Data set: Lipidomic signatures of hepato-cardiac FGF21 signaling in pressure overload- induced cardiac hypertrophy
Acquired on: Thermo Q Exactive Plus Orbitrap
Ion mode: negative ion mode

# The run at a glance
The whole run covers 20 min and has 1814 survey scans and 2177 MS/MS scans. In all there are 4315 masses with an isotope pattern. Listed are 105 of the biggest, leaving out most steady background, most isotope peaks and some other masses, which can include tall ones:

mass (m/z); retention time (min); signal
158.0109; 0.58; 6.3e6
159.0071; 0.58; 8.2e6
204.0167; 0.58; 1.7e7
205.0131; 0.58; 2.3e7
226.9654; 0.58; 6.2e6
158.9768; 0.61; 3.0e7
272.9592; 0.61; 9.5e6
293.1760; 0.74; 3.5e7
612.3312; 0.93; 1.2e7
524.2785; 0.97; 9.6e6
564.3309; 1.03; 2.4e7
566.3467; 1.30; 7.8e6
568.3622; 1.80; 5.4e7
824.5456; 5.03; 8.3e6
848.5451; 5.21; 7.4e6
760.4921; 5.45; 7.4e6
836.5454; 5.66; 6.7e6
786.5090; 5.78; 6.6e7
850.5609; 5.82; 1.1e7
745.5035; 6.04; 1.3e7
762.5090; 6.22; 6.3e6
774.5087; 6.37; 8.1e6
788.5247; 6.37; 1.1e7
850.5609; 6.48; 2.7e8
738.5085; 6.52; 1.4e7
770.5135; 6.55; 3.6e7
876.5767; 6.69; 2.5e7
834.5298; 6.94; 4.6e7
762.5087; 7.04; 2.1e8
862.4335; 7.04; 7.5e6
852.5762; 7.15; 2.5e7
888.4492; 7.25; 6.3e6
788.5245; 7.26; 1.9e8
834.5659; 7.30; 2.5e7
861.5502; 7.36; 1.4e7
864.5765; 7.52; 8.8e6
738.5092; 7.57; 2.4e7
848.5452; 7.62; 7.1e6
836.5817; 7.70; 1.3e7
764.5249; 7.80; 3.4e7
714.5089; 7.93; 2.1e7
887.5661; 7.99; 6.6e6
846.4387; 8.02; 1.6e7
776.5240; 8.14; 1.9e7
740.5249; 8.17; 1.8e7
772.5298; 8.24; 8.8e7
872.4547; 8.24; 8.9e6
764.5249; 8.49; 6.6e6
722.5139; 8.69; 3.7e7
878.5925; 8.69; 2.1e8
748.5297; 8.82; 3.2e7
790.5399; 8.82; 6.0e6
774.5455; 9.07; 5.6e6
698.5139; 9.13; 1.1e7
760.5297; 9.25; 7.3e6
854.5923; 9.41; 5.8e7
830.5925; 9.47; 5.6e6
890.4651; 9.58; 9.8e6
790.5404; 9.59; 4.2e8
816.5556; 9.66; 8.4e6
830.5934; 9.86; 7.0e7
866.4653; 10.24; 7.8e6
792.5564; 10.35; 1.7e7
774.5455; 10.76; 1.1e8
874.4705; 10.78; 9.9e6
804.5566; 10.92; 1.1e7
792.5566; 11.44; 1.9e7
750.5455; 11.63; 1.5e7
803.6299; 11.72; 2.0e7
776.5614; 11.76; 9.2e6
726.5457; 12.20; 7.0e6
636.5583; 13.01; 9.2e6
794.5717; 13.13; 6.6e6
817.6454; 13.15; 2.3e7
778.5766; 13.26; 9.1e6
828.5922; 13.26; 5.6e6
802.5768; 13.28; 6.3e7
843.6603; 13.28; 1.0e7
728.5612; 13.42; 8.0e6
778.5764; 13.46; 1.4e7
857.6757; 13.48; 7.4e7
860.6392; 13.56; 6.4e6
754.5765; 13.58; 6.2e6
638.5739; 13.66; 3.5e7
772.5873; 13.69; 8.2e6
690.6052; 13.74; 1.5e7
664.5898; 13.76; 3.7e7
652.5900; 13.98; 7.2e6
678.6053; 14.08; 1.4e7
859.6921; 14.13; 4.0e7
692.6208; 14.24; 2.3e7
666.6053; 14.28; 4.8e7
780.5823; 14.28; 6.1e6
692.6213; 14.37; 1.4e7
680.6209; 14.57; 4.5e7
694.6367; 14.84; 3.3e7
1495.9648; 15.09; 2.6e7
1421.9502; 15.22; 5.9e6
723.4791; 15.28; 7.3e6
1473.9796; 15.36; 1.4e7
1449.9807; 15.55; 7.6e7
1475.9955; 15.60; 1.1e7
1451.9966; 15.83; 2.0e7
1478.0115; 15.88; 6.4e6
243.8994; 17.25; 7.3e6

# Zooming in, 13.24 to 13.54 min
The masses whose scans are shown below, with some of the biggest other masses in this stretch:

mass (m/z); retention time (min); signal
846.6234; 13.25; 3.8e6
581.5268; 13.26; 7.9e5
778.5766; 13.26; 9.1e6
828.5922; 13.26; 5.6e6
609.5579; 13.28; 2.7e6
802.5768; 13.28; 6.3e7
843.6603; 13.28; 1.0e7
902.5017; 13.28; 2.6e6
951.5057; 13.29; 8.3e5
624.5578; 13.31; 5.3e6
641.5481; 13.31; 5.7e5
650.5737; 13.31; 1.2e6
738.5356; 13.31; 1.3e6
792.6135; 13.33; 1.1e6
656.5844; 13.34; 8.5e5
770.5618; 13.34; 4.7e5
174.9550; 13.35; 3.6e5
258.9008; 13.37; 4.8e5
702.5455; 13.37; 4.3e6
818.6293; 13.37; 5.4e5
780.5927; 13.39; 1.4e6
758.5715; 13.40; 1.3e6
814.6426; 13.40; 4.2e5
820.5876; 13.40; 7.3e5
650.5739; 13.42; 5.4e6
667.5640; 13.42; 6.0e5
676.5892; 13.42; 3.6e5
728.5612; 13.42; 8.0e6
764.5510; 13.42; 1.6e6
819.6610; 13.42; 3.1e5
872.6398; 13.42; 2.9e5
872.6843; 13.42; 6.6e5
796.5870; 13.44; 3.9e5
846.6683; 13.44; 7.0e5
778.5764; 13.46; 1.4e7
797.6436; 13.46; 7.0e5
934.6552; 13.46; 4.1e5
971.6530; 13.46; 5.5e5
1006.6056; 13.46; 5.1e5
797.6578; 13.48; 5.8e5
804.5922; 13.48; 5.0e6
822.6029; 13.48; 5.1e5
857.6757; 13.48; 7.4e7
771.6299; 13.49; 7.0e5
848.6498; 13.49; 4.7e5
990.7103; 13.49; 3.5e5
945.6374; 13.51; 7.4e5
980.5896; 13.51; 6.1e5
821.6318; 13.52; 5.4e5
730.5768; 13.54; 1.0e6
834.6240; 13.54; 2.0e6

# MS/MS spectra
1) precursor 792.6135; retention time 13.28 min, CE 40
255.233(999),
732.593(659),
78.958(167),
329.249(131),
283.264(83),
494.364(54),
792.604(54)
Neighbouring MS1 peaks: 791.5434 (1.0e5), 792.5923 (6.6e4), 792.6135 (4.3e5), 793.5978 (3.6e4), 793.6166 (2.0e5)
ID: A weak lead: PC O-34:0, C42H86NO7P, [M+HCOO]-. (p = 0.66).
Peak formulas, by exact mass:
255.233: C16H31O2-
283.264: C18H35O2-
792.604: C43H87NO9P- precursor

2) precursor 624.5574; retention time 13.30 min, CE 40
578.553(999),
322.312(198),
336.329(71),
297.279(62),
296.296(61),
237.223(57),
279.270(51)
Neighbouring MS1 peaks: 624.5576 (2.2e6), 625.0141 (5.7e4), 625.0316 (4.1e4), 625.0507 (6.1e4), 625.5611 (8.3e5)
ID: Composition C38H74NO5-; not identified further. (p = 1.00).
Peak formulas, by exact mass:
237.223: C16H29O-
296.296: C19H38NO-
297.279: C19H37O2-
578.553: C37H72NO3- loss of CH2O2

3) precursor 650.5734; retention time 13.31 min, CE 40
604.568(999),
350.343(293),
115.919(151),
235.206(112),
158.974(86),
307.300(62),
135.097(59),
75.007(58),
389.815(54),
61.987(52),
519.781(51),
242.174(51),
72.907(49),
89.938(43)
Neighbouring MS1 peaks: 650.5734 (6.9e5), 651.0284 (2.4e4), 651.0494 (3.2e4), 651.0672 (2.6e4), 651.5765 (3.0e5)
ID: Composition C40H76NO5-; not identified further. A better scan would help confirm this. (p = 0.98).
Peak formulas, by exact mass:
235.206: C16H27O-
307.300: C21H39O-
350.343: C23H44NO-
604.568: C39H74NO3- loss of CH2O2

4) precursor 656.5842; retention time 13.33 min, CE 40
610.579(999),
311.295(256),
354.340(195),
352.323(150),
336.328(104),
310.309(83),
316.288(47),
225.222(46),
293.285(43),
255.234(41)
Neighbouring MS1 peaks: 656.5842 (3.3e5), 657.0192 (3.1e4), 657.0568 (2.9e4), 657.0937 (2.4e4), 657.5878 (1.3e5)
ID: Composition C39H78NO6-; not identified further. (p = 1.00). Class: Sphingolipids.
Peak formulas, by exact mass:
225.222: C15H29O-
293.285: C20H37O-
311.295: C20H39O2-
336.328: C22H42NO-
610.579: C38H76NO4- loss of CH2O2

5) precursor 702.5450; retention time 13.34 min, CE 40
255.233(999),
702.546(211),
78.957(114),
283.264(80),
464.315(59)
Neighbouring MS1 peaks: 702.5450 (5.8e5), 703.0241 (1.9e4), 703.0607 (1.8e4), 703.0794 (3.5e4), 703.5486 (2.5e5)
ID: C39H77NO7P-; most likely C39H78NO7P as [M-H]-. No structure assigned. (p = 0.99).
Peak formulas, by exact mass:
255.233: C16H31O2-
283.264: C18H35O2-
464.315: C23H47NO6P-
702.546: C39H77NO7P- precursor

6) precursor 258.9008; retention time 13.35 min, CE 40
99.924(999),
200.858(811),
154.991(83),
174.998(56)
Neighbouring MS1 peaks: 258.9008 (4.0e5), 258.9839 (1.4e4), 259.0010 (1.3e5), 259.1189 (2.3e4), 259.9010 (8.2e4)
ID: Likely inorganic or metal-containing ion. (p = 0.80)

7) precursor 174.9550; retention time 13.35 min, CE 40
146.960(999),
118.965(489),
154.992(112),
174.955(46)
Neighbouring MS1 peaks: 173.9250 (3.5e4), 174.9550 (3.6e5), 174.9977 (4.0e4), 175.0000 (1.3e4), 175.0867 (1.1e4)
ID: Likely inorganic or metal-containing ion. A better scan would help confirm this. (p = 0.78)

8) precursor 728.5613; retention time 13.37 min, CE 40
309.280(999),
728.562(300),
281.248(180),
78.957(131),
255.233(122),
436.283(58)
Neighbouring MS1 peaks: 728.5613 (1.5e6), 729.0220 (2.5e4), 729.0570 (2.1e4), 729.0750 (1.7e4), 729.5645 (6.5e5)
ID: Lipid PE O-36:2 (C41H80NO7P, [M-H]-); chains and positions are not fixed. (p = 0.96).
Peak formulas, by exact mass:
255.233: C16H31O2-
281.248: C18H33O2-
309.280: C20H37O2-
436.283: C21H43NO6P-
728.562: C41H79NO7P- precursor

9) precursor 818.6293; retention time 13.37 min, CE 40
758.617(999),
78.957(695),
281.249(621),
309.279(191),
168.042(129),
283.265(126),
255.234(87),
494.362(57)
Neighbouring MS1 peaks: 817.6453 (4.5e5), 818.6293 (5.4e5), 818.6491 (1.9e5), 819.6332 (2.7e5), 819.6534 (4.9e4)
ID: A weak lead: PC O-36:1, C44H88NO7P, [M+HCOO]-. (p = 0.58).
Peak formulas, by exact mass:
168.042: C4H11NO4P-
281.249: C18H33O2-
283.265: C18H35O2-
309.279: C20H37O2-
494.362: C25H53NO6P-

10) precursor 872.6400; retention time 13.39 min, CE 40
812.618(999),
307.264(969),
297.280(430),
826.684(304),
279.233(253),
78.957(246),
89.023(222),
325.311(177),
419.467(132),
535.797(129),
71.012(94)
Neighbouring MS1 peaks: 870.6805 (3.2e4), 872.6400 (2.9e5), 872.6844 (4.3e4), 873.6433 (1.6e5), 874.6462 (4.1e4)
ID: [M+HCOO]- of PC 39:2, C47H90NO8P (rule-based lipid annotation).
Peak formulas, by exact mass:
279.233: C18H31O2-
297.280: C19H37O2-
307.264: C20H35O2-
325.311: C21H41O2-
812.618: C46H87NO8P- loss of C2H4O2

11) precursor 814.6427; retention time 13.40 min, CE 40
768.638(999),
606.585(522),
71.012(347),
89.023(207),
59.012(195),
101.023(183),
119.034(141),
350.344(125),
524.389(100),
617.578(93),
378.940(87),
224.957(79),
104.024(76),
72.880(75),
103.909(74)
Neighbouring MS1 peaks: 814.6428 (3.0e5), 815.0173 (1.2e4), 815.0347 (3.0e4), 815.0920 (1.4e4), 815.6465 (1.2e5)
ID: Composition C46H88NO10-; not identified further.

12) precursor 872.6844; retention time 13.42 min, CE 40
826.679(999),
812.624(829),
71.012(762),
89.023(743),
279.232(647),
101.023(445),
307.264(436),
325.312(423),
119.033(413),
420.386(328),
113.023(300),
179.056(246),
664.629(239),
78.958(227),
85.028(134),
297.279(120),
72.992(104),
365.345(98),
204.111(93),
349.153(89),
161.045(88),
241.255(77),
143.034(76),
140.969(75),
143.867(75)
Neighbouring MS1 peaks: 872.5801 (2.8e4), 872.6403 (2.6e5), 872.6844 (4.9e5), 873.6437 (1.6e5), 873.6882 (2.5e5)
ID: Composition C49H94NO11-; not identified further.

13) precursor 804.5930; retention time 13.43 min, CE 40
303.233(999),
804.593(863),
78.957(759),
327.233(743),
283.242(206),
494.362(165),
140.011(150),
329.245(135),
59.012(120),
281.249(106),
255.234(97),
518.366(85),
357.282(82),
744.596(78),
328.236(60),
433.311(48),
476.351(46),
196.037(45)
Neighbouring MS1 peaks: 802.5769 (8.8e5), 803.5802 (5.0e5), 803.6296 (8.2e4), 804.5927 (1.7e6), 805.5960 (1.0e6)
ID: C47H83NO7P-; most likely C47H84NO7P as [M-H]-. No structure assigned. (p = 0.96).
Peak formulas, by exact mass:
140.011: C2H7NO4P-
196.037: C5H11NO5P-
281.249: C18H33O2-
283.242: C21H31-
303.233: C20H31O2-
327.233: C22H31O2-
433.311: C30H41O2-
476.351: C25H51NO5P-
494.362: C25H53NO6P-
804.593: C47H83NO7P- precursor

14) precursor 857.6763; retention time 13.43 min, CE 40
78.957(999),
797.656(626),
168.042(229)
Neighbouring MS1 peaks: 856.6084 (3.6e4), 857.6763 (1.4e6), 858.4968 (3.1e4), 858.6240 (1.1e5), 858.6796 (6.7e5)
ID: [M+HCOO]- of SM 42:2;O2, C47H93N2O6P (rule-based lipid annotation). Only the total of carbons and double bonds is known.
Peak formulas, by exact mass:
168.042: C4H11NO4P-

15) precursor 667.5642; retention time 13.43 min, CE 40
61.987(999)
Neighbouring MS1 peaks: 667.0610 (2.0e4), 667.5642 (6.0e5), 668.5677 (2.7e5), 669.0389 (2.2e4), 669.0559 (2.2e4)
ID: Likely inorganic or metal-containing ion. (p = 0.65)

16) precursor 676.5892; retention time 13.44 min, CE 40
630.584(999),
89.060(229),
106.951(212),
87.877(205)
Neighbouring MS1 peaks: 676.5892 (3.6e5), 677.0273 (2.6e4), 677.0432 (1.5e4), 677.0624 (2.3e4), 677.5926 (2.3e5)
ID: Composition C42H78NO5-; not identified further.

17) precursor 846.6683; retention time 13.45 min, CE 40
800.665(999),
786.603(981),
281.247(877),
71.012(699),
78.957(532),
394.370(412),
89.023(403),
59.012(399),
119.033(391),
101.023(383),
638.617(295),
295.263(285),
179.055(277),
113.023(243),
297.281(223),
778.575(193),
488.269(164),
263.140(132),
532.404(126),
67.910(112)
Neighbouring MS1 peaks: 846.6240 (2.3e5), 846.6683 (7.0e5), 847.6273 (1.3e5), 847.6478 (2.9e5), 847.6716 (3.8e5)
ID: Composition C47H92NO11-; not identified further.

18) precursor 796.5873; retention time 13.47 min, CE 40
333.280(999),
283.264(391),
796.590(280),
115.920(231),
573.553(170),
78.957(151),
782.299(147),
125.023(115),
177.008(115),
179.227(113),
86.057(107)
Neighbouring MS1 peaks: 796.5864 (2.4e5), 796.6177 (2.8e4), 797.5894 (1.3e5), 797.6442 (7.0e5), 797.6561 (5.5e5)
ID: Composition C45H83NO8P-; not identified further. (p = 0.97). Class: Glycerophospholipids.
Peak formulas, by exact mass:
283.264: C18H35O2-
333.280: C22H37O2-
796.590: C45H83NO8P- precursor

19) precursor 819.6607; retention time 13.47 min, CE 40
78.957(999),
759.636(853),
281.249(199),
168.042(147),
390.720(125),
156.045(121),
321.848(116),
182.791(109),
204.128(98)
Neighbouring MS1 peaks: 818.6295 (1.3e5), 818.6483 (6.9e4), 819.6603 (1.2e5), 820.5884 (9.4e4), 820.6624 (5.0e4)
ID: SM 39:0;O2, C44H91N2O6P, [M+HCOO]-; sphingomyelin by its class-specific fragments.
Peak formulas, by exact mass:
156.045: C10H6NO-
168.042: C4H11NO4P-
281.249: C18H33O2-
759.636: C43H88N2O6P- loss of C2H4O2

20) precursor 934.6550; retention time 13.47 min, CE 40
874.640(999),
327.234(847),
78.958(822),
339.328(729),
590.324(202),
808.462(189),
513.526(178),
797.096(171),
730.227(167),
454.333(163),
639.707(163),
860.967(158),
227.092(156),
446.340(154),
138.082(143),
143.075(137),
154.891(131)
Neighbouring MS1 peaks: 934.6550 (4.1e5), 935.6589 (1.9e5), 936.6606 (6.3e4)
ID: Composition C53H93NO10P-; not identified further.

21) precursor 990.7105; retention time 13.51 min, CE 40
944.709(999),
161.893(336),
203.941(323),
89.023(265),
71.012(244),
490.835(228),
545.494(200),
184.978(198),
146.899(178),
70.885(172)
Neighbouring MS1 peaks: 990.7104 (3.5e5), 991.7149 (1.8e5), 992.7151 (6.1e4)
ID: Tentative composition C53H100NO15-.

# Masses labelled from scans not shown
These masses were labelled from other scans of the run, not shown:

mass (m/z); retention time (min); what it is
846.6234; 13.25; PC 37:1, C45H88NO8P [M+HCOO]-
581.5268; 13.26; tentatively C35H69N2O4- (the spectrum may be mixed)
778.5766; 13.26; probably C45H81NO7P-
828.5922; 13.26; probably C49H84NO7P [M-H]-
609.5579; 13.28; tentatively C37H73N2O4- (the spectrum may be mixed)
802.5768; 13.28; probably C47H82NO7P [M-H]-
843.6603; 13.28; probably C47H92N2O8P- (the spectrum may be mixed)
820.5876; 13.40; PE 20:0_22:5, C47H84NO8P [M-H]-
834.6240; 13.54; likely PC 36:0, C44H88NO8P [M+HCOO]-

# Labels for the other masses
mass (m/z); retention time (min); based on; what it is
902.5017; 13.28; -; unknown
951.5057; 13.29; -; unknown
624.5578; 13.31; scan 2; C38H74NO5-
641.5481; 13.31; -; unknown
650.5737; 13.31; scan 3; probably C40H76NO5-
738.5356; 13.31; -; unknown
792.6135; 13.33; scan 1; tentatively PC O-34:0, C42H86NO7P [M+HCOO]-
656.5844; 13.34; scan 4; C39H78NO6-
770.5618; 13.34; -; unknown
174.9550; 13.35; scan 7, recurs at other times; probably an inorganic or metal-containing ion (perhaps background, or a peak's tail)
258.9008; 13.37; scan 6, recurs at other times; probably an inorganic or metal-containing ion (perhaps background, or a peak's tail)
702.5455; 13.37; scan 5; probably C39H78NO7P [M-H]-
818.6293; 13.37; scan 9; tentatively PC O-36:1, C44H88NO7P [M+HCOO]-
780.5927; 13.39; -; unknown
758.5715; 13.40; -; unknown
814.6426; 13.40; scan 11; probably C46H88NO10-
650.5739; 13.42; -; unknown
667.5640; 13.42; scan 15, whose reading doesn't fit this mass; unknown
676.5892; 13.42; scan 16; probably C42H78NO5-
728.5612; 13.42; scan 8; PE O-36:2, C41H80NO7P [M-H]-
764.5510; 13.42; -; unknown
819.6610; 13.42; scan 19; SM 39:0;O2, C44H91N2O6P [M+HCOO]-
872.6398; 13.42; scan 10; PC 39:2, C47H90NO8P [M+HCOO]-
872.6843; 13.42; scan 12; probably C49H94NO11-
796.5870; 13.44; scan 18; C45H83NO8P-
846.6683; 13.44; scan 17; probably C47H92NO11-
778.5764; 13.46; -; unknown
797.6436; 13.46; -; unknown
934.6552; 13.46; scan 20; probably C53H93NO10P-
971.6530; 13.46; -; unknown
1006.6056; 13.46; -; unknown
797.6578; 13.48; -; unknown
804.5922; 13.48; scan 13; probably C47H84NO7P [M-H]-
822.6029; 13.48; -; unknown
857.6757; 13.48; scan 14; SM 42:2;O2, C47H93N2O6P [M+HCOO]-
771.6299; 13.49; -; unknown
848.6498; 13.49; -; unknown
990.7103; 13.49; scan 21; tentatively C53H100NO15-
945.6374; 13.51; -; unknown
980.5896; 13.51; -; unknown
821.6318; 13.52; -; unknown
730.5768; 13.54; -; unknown